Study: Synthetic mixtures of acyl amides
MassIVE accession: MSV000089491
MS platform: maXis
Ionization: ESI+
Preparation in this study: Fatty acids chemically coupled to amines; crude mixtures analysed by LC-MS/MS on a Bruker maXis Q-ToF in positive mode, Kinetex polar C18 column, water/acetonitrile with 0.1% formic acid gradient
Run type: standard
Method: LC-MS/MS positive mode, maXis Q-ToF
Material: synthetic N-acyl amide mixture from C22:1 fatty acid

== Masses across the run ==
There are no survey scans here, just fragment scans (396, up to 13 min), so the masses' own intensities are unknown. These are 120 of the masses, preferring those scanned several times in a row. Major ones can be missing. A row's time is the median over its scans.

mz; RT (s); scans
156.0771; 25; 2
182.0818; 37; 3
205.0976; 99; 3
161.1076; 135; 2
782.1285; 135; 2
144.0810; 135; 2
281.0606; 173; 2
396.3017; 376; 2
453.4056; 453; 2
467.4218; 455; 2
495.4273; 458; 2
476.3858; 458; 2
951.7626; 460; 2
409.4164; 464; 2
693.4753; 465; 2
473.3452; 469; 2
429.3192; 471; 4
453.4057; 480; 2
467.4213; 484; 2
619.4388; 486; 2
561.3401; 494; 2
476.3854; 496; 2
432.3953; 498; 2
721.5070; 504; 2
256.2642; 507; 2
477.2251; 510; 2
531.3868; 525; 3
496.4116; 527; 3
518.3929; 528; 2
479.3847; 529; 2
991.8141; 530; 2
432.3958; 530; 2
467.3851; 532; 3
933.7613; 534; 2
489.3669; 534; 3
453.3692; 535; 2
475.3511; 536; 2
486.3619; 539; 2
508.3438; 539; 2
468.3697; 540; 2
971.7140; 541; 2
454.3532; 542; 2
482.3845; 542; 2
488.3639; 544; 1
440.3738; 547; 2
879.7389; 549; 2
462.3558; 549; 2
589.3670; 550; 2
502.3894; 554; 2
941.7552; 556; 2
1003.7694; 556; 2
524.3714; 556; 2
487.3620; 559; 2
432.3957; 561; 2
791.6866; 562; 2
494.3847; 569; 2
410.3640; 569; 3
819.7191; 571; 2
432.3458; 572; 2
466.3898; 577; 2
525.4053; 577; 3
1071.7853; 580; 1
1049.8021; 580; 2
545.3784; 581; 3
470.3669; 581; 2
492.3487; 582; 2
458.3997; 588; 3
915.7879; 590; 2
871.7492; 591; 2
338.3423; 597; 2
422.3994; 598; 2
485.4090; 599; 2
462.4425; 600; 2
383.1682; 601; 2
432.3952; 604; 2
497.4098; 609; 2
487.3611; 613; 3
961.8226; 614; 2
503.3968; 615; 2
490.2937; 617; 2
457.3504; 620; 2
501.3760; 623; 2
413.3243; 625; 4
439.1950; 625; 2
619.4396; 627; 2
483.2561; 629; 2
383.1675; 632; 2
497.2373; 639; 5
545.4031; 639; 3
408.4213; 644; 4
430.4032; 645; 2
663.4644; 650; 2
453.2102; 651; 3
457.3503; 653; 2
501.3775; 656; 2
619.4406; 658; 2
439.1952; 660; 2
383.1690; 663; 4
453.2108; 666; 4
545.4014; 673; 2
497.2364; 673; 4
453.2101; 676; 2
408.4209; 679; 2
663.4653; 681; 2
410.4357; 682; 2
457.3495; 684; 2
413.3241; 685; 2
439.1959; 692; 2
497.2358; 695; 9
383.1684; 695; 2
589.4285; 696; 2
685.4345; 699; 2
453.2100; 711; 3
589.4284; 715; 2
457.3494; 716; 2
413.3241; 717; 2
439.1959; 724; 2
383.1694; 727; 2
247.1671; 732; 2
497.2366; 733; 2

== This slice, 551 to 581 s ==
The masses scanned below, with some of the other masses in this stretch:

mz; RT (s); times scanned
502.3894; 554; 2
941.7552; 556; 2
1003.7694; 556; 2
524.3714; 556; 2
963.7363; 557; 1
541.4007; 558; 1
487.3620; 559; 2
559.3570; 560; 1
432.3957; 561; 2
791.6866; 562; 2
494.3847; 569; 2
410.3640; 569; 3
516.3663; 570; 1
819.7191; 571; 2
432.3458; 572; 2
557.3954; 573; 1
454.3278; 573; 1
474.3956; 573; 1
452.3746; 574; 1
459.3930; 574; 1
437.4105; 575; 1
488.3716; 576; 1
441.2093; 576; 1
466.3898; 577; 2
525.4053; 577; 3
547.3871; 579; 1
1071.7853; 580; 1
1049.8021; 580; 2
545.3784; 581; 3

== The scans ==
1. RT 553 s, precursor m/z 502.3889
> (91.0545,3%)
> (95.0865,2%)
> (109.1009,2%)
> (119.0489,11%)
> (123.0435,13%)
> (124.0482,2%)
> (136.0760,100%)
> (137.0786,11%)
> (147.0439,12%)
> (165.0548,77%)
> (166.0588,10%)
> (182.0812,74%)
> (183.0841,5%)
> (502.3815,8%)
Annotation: Ion formula C31H52NO4+; adduct and structure open. Likely class: Carboxylic acids and derivatives.
Fragment ions:
- 182.0812: C9H12NO3+
- 165.0548: C9H9O3+
- 147.0439: C9H7O2+
- 136.0760: C8H10NO+
- 119.0489: C8H7O+

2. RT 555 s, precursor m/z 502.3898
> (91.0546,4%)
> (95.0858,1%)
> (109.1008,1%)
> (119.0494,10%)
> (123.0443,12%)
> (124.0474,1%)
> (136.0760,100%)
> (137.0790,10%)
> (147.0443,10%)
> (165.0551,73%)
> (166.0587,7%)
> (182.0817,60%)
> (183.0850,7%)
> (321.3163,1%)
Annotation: Ion formula C31H52NO4+; adduct and structure open. Likely class: Carboxylic acids and derivatives.
Fragment ions:
- 182.0817: C9H12NO3+
- 165.0551: C9H9O3+
- 147.0443: C9H7O2+
- 136.0760: C8H10NO+
- 119.0494: C8H7O+

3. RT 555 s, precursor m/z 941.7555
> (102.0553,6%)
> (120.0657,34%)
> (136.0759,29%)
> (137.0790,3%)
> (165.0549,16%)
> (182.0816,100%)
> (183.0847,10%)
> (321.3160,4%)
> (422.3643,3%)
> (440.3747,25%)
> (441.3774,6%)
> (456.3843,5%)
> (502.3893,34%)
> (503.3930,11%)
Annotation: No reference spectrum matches. No confident formula. Small ions: 136.0759 C8H10NO+, 120.0657 C4H10NO3+, 102.0553 C4H8NO2+. Possible markers: 136.0759 (tyrosine immonium).

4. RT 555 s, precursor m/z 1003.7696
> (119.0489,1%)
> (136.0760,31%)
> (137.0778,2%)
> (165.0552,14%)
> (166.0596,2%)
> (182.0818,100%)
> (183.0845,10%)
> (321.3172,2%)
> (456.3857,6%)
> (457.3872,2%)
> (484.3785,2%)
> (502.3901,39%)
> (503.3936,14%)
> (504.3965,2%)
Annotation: Tentative composition C62H103N2O8+. Another ion of the same compound would help confirm this.
Fragment ions:
- 502.3901: C31H52NO4+
- 456.3857: C30H50NO2+
- 182.0818: C9H12NO3+
- 165.0552: C9H9O3+
- 136.0760: C8H10NO+

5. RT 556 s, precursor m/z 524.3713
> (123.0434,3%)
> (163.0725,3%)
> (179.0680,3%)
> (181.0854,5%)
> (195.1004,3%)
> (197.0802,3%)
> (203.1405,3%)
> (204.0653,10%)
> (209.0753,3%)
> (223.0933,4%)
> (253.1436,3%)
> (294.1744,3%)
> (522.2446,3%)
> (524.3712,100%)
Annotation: Likely formula C31H51NO4 ([M+Na]+, ion C31H51NNaO4+). Likely class: Carboxylic acids and derivatives. Another ion of the same compound would help confirm this.
Fragment ions:
- 524.3712: C31H51NNaO4+ (precursor)
- 253.1436: C14H21O4+
- 204.0653: C11H10NO3+
- 203.1405: C12H20NaO+
- 197.0802: C10H13O4+
- 195.1004: C9H16NaO3+
- 181.0854: C10H13O3+
- 179.0680: C8H12NaO3+
- 163.0725: C8H12NaO2+

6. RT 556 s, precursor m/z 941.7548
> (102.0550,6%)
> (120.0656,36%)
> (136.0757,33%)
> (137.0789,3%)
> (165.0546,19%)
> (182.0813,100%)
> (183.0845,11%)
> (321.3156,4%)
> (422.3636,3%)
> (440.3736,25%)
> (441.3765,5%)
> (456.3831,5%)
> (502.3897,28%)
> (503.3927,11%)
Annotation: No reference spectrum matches. No confident formula. Small ions: 120.0656 C4H10NO3+, 102.0550 C4H8NO2+.

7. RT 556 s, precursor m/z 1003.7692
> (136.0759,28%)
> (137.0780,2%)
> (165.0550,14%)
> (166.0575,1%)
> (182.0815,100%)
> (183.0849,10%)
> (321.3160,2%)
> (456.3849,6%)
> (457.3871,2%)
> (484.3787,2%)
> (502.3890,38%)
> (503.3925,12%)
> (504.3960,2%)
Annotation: Comes out with scan 5, and together they fit one molecule, C31H51NO4, as [M+Na]+ there and [2M+H]+ here. That would make the ion C62H103N2O8+.
Fragment ions:
- 502.3890: C31H52NO4+
- 456.3849: C30H50NO2+
- 182.0815: C9H12NO3+
- 165.0550: C9H9O3+
- 136.0759: C8H10NO+

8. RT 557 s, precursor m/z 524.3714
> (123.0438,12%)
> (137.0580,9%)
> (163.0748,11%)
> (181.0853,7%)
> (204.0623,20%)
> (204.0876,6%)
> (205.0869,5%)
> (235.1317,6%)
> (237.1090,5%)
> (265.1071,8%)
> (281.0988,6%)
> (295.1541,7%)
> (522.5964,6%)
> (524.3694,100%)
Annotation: Likely formula C31H51NO4 ([M+Na]+, ion C31H51NNaO4+). Likely class: Carboxylic acids and derivatives. Another ion of the same compound would help confirm this.
Fragment ions:
- 524.3694: C31H51NNaO4+ (precursor)
- 295.1541: C17H22NNaO2+•
- 235.1317: C12H20NaO3+
- 205.0869: C12H13O3+
- 181.0853: C10H13O3+
- 163.0748: C10H11O2+
- 137.0580: C6H10NaO2+

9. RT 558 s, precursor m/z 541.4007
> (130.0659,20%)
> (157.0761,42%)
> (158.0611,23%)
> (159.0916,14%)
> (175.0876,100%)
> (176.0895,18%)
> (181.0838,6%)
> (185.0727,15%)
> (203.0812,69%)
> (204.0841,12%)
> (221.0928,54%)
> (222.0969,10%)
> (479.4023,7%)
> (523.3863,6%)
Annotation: Tentative composition C33H53N2O4+.
Fragment ions:
- 479.4023: C32H51N2O+ (loss of CH2O3)
- 221.0928: C11H13N2O3+
- 203.0812: C11H11N2O2+
- 175.0876: C10H11N2O+
- 159.0916: C10H11N2+
- 158.0611: C10H8NO+
- 157.0761: C10H9N2+
- 130.0659: C9H8N+

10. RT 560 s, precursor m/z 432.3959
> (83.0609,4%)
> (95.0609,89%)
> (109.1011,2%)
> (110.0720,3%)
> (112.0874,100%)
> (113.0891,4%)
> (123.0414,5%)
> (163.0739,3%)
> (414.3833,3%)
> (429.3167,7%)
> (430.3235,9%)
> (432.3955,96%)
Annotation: Likely formula C27H49N3O ([M+H]+, ion C27H50N3O+). Likely class: Fatty Acyls.
Structure candidates for C27H49N3O [M+H]+, most likely first:
- CCCCCCCCCCC=CCCCCCCCCCC(=O)NCCc1ncc[nH]1 (in silico) 9%
- something else 91%
Fragment ions:
- 432.3955: C27H50N3O+ (precursor)
- 112.0874: C5H10N3+
- 95.0609: C5H7N2+

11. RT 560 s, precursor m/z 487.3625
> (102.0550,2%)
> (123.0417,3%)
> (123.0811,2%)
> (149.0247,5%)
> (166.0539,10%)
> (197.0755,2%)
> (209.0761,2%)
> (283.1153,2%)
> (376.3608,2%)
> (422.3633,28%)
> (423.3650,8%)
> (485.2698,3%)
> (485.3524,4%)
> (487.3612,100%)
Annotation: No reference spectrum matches. No confident formula. Small ions: 123.0811 C8H11O+, 102.0550 C4H8NO2+.

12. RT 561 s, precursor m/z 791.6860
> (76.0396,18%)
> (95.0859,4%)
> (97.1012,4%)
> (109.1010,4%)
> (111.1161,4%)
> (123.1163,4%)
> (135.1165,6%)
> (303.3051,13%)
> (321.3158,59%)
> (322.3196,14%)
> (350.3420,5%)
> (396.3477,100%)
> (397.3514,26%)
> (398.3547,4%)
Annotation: Possibly a dimer of the ion at 396.3477. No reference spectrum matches. No confident formula. Small ions: 135.1165 C10H15+, 76.0396 C2H6NO2+.

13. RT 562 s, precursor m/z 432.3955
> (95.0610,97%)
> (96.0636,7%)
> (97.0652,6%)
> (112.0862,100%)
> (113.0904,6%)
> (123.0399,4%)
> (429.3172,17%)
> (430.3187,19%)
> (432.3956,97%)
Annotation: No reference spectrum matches. No confident formula. Small ions: 97.0652 C6H9O+, 95.0610 C5H7N2+.

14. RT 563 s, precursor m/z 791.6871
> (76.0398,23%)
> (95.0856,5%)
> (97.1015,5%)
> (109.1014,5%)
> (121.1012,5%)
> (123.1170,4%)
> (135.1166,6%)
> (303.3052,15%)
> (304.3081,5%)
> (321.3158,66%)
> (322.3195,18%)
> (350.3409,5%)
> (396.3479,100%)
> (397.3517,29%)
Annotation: Tentative composition C48H91N2O6+. Another ion of the same compound would help confirm this.
Fragment ions:
- 396.3479: C24H46NO3+
- 350.3409: C23H44NO+
- 321.3158: C22H41O+
- 303.3052: C22H39+
- 135.1166: C10H15+
- 123.1170: C9H15+
- 121.1012: C9H13+
- 109.1014: C8H13+
- 97.1015: C7H13+
- 95.0856: C7H11+
- 76.0398: C2H6NO2+

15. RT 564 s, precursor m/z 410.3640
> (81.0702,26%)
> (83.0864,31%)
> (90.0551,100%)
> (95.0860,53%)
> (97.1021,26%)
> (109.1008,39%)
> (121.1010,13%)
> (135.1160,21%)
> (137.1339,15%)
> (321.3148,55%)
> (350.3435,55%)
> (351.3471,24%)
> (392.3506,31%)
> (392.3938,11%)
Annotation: Tentatively the lipid FA 22:1 amide of alanine (C25H47NO3, [M+H]+).
Fragment ions:
- 350.3435: C23H44NO+ (loss of C2H4O2)
- 321.3148: C22H41O+ (loss of C3H7NO2)
- 121.1010: C9H13+
- 109.1008: C8H13+
- 97.1021: C7H13+
- 95.0860: C7H11+
- 90.0551: C3H8NO2+
- 83.0864: C6H11+
- 81.0702: C6H9+

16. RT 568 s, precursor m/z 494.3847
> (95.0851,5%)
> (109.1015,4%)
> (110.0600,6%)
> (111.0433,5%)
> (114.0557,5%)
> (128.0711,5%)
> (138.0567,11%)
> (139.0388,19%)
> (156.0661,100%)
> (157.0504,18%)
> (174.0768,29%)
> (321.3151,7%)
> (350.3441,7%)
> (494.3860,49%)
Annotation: Ion C29H52NO5+; neutral C29H51NO5, RDBE 5; structure open.
Fragment ions:
- 494.3860: C29H52NO5+ (precursor)
- 321.3151: C22H41O+
- 174.0768: C7H12NO4+
- 157.0504: C7H9O4+
- 156.0661: C7H10NO3+
- 139.0388: C7H7O3+
- 128.0711: C6H10NO2+
- 114.0557: C5H8NO2+
- 111.0433: C6H7O2+
- 110.0600: C6H8NO+
- 109.1015: C8H13+
- 95.0851: C7H11+

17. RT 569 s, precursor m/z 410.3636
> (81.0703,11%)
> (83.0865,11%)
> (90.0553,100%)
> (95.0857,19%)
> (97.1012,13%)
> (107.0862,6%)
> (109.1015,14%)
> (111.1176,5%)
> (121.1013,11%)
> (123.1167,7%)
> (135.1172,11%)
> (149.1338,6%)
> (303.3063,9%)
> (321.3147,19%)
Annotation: Ion formula C25H48NO3+; adduct and structure open. Likely class: Carboxylic acids and derivatives.
Fragment ions:
- 321.3147: C22H41O+ (loss of C3H7NO2)
- 303.3063: C22H39+
- 135.1172: C10H15+
- 123.1167: C9H15+
- 121.1013: C9H13+
- 111.1176: C8H15+
- 109.1015: C8H13+
- 107.0862: C8H11+
- 97.1012: C7H13+
- 95.0857: C7H11+
- 90.0553: C3H8NO2+
- 83.0865: C6H11+
- 81.0703: C6H9+

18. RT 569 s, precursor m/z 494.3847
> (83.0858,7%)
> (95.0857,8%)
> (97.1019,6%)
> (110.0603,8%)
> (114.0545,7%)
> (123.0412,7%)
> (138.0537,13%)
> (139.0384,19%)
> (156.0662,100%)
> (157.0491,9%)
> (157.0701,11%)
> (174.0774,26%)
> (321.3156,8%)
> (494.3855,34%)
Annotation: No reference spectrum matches. No confident formula. Small ions: 156.0662 C7H10NO3+, 114.0545 C5H8NO2+, 110.0603 C6H8NO+, 97.1019 C7H13+, 95.0857 C7H11+, 83.0858 C6H11+.

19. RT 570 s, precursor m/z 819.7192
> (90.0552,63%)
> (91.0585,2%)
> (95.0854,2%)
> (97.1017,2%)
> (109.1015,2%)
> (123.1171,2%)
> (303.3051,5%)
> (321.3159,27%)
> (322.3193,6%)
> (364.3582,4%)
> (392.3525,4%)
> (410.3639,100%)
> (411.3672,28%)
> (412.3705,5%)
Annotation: Comes out with scan 15, and the two masses fit one molecule, C25H47NO3, as [M+H]+ there and [2M+H]+ here. Tentatively the lipid FA 22:1 amide of alanine (C25H47NO3, [2M+H]+). Another ion of the same compound would help confirm this.
Fragment ions:
- 410.3639: C25H48NO3+
- 392.3525: C25H46NO2+
- 364.3582: C24H46NO+
- 321.3159: C22H41O+
- 303.3051: C22H39+
- 90.0552: C3H8NO2+

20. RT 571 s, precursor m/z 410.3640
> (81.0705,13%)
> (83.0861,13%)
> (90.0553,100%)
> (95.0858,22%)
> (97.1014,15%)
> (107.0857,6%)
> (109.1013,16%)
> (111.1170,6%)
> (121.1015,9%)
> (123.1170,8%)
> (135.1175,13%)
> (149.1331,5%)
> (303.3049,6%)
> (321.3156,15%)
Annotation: Ion formula C25H48NO3+; adduct and structure open. Likely class: Carboxylic acids and derivatives.
Fragment ions:
- 321.3156: C22H41O+ (loss of C3H7NO2)
- 303.3049: C22H39+
- 149.1331: C11H17+
- 135.1175: C10H15+
- 123.1170: C9H15+
- 121.1015: C9H13+
- 111.1170: C8H15+
- 109.1013: C8H13+
- 107.0857: C8H11+
- 97.1014: C7H13+
- 95.0858: C7H11+
- 90.0553: C3H8NO2+
- 83.0861: C6H11+
- 81.0705: C6H9+

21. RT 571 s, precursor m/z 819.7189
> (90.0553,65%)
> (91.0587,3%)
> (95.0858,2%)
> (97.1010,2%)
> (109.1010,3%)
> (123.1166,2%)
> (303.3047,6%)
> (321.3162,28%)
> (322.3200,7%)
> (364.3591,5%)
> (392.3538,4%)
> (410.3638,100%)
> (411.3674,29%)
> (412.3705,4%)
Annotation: Appears at about the same time as scan 15, and the two masses fit one molecule, C25H47NO3, as [M+H]+ there and [2M+H]+ here. Tentatively the lipid FA 22:1 amide of alanine (C25H47NO3, [2M+H]+). Another ion of the same compound would help confirm this.
Fragment ions:
- 410.3638: C25H48NO3+
- 364.3591: C24H46NO+
- 321.3162: C22H41O+
- 303.3047: C22H39+
- 90.0553: C3H8NO2+

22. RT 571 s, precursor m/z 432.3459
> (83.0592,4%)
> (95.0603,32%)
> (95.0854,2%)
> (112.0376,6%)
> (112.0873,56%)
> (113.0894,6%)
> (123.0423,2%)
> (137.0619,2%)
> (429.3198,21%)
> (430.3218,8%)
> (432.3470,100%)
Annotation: Comes out with scan 15, and the two masses fit one molecule, C25H47NO3, as [M+H]+ there and [M+Na]+ here. So this ion is probably C25H47NNaO3+.

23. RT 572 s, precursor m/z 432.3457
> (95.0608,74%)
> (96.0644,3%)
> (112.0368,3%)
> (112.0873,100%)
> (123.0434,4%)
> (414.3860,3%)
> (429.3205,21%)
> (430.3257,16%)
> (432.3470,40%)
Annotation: Appears at about the same time as scan 15, and the two masses fit one molecule, C25H47NO3, as [M+H]+ there and [M+Na]+ here. The ion is then C25H47NNaO3+.

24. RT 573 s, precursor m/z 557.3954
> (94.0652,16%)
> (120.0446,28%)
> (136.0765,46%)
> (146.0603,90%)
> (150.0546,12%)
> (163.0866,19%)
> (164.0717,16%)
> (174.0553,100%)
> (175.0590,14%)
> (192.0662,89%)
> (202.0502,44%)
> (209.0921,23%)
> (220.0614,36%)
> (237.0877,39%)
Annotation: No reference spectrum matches. No confident formula. Small ions: 136.0765 C8H10NO+, 94.0652 C6H8N+. Possible markers: 136.0765 (tyrosine immonium).

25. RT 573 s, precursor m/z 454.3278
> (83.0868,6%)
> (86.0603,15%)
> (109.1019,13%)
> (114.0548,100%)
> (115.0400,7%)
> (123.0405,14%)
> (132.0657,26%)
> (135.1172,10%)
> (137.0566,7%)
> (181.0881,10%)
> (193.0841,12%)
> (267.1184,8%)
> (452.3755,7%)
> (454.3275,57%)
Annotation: Elutes with scan 15, and together they fit one molecule, C25H47NO3, as [M+H]+ there and [M+2Na-H]+ here. Going by this scan only: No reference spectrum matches. Candidate ion formulas, none certain: C24H44N3O5+ 0.37. Small ions: 135.1172 C10H15+, 132.0657 C5H10NO3+, 114.0548 C5H8NO2+, 109.1019 C8H13+, 86.0603 C4H8NO+.

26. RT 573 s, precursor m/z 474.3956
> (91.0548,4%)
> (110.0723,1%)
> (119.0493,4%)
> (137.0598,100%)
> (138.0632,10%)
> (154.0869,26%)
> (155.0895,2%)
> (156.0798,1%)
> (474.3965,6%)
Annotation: Ion formula C30H52NO3+; adduct and structure open. Likely class: Phenols.
Fragment ions:
- 474.3965: C30H52NO3+ (precursor)
- 154.0869: C8H12NO2+
- 137.0598: C8H9O2+
- 119.0493: C8H7O+

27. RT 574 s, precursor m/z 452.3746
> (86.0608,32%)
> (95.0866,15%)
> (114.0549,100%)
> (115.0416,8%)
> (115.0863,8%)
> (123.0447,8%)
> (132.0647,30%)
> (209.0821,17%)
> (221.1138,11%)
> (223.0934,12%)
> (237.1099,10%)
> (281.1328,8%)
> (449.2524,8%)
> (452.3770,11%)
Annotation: Ion formula C27H50NO4+; adduct and structure open.
Fragment ions:
- 452.3770: C27H50NO4+ (precursor)
- 209.0821: C11H13O4+
- 114.0549: C5H8NO2+
- 95.0866: C7H11+
- 86.0608: C4H8NO+

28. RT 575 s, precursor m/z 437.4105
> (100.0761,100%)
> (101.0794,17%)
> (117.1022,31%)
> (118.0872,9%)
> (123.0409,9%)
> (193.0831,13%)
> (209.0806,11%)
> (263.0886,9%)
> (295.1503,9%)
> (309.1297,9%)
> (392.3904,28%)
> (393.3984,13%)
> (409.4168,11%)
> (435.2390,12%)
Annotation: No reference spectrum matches. Candidate ion formulas, none certain: C27H53N2O2+ 0.40. Neutral losses: CO to 409.4168, CH3NO to 392.3904. Small ions: 117.1022 C5H13N2O+, 100.0761 C5H10NO+.

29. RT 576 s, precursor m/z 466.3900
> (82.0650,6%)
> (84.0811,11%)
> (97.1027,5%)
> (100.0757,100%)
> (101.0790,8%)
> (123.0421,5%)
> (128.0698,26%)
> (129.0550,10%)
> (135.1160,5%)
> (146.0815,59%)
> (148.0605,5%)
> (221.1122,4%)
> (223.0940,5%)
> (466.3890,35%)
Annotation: Tentative composition C28H52NO4+.
Fragment ions:
- 466.3890: C28H52NO4+ (precursor)
- 148.0605: C5H10NO4+
- 146.0815: C6H12NO3+
- 129.0550: C6H9O3+
- 128.0698: C6H10NO2+
- 100.0757: C5H10NO+
- 84.0811: C5H10N+
- 82.0650: C5H8N+

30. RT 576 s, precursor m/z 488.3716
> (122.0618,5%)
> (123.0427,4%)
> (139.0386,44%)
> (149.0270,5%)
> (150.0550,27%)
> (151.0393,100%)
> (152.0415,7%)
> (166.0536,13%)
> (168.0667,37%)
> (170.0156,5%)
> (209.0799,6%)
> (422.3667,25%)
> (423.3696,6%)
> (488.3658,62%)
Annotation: Tentative composition C28H51NNaO4+. Another ion of the same compound would help confirm this.
Fragment ions:
- 168.0667: C8H10NO3+
- 151.0393: C8H7O3+
- 150.0550: C8H8NO2+
- 139.0386: C7H7O3+

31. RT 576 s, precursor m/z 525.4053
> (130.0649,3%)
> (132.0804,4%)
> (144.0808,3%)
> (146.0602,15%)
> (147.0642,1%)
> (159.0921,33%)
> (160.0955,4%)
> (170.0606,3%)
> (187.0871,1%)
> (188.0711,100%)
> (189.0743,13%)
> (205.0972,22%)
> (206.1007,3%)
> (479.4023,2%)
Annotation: Ion formula C33H53N2O3+; adduct and structure open. Likely class: Carboxylic acids and derivatives.
Fragment ions:
- 205.0972: C11H13N2O2+
- 188.0711: C11H10NO2+
- 159.0921: C10H11N2+
- 146.0602: C9H8NO+
- 132.0804: C9H10N+

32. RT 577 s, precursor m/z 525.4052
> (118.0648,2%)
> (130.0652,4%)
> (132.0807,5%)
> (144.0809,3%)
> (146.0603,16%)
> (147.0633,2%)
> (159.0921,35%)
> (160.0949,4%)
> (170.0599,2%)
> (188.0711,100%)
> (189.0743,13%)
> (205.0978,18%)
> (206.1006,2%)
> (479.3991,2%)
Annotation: Ion formula C33H53N2O3+; adduct and structure open. Likely class: Carboxylic acids and derivatives.
Fragment ions:
- 205.0978: C11H13N2O2+
- 188.0711: C11H10NO2+
- 159.0921: C10H11N2+
- 146.0603: C9H8NO+
- 132.0807: C9H10N+

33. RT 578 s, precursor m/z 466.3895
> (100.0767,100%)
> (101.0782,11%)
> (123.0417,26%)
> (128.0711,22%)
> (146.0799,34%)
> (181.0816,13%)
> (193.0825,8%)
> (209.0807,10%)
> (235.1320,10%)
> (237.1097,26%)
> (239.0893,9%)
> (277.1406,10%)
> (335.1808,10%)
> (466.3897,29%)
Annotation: Tentative composition C28H52NO4+.
Fragment ions:
- 466.3897: C28H52NO4+ (precursor)
- 209.0807: C11H13O4+
- 128.0711: C6H10NO2+
- 100.0767: C5H10NO+

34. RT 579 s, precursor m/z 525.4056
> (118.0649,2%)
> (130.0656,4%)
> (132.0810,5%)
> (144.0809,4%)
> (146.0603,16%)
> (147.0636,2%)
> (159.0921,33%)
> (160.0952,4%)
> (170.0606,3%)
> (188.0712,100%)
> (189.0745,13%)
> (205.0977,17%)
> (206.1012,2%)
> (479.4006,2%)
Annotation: Ion formula C33H53N2O3+; adduct and structure open. Likely class: Carboxylic acids and derivatives.
Fragment ions:
- 205.0977: C11H13N2O2+
- 188.0712: C11H10NO2+
- 159.0921: C10H11N2+
- 146.0603: C9H8NO+
- 132.0810: C9H10N+

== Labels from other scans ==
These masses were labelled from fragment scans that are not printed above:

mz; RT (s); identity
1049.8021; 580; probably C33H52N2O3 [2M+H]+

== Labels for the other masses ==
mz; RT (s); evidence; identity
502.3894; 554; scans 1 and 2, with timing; probably [M+H]+ of the molecule that gives 524.3714 (C31H51NO4)
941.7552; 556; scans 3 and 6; no label
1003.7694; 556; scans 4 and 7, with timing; probably [2M+H]+ of the molecule that gives 524.3714 (C31H51NO4)
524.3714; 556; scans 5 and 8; probably C31H51NO4 [M+Na]+
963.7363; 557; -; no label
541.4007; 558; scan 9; tentatively C33H53N2O4+
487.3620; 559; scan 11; no label
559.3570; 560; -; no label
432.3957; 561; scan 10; probably C27H49N3O [M+H]+
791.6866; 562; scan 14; tentatively C48H91N2O6+
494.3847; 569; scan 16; C29H52NO5+
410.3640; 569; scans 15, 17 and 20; tentatively FA 22:1 amide of alanine, C25H47NO3 [M+H]+
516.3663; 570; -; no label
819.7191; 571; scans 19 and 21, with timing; probably [2M+H]+ of the molecule that gives 410.3640 (tentatively FA 22:1 amide of alanine)
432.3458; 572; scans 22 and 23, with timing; probably [M+Na]+ of the molecule that gives 410.3640 (tentatively FA 22:1 amide of alanine)
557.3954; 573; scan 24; no label
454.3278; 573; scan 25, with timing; probably [M+2Na-H]+ of the molecule that gives 410.3640 (tentatively FA 22:1 amide of alanine)
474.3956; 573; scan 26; C30H52NO3+
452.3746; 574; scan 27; C27H50NO4+
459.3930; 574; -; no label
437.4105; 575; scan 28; no label
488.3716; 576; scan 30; tentatively C28H51NNaO4+
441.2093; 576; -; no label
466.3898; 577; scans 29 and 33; tentatively C28H52NO4+
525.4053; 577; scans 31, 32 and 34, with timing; probably [M+H]+ of the molecule that gives 1049.8021 (C33H52N2O3)
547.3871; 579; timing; probably [M+Na]+ of the molecule that gives 1049.8021 (C33H52N2O3)
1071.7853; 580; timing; probably [2M+Na]+ of the molecule that gives 1049.8021 (C33H52N2O3)
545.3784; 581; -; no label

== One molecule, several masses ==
- At 556 s, 3 masses probably come from one molecule, C31H51NO4: 524.3714 [M+Na]+, 502.3894 [M+H]+ and 1003.7694 [2M+H]+.
- At 569 s, 4 masses probably come from one molecule, tentatively FA 22:1 amide of alanine (C25H47NO3): 410.3640 [M+H]+, 432.3458 [M+Na]+, 454.3278 [M+2Na-H]+ and 819.7191 [2M+H]+.
- At 580 s, 4 masses probably come from one molecule, C33H52N2O3: 1049.8021 [2M+H]+, 525.4053 [M+H]+, 547.3871 [M+Na]+ and 1071.7853 [2M+Na]+.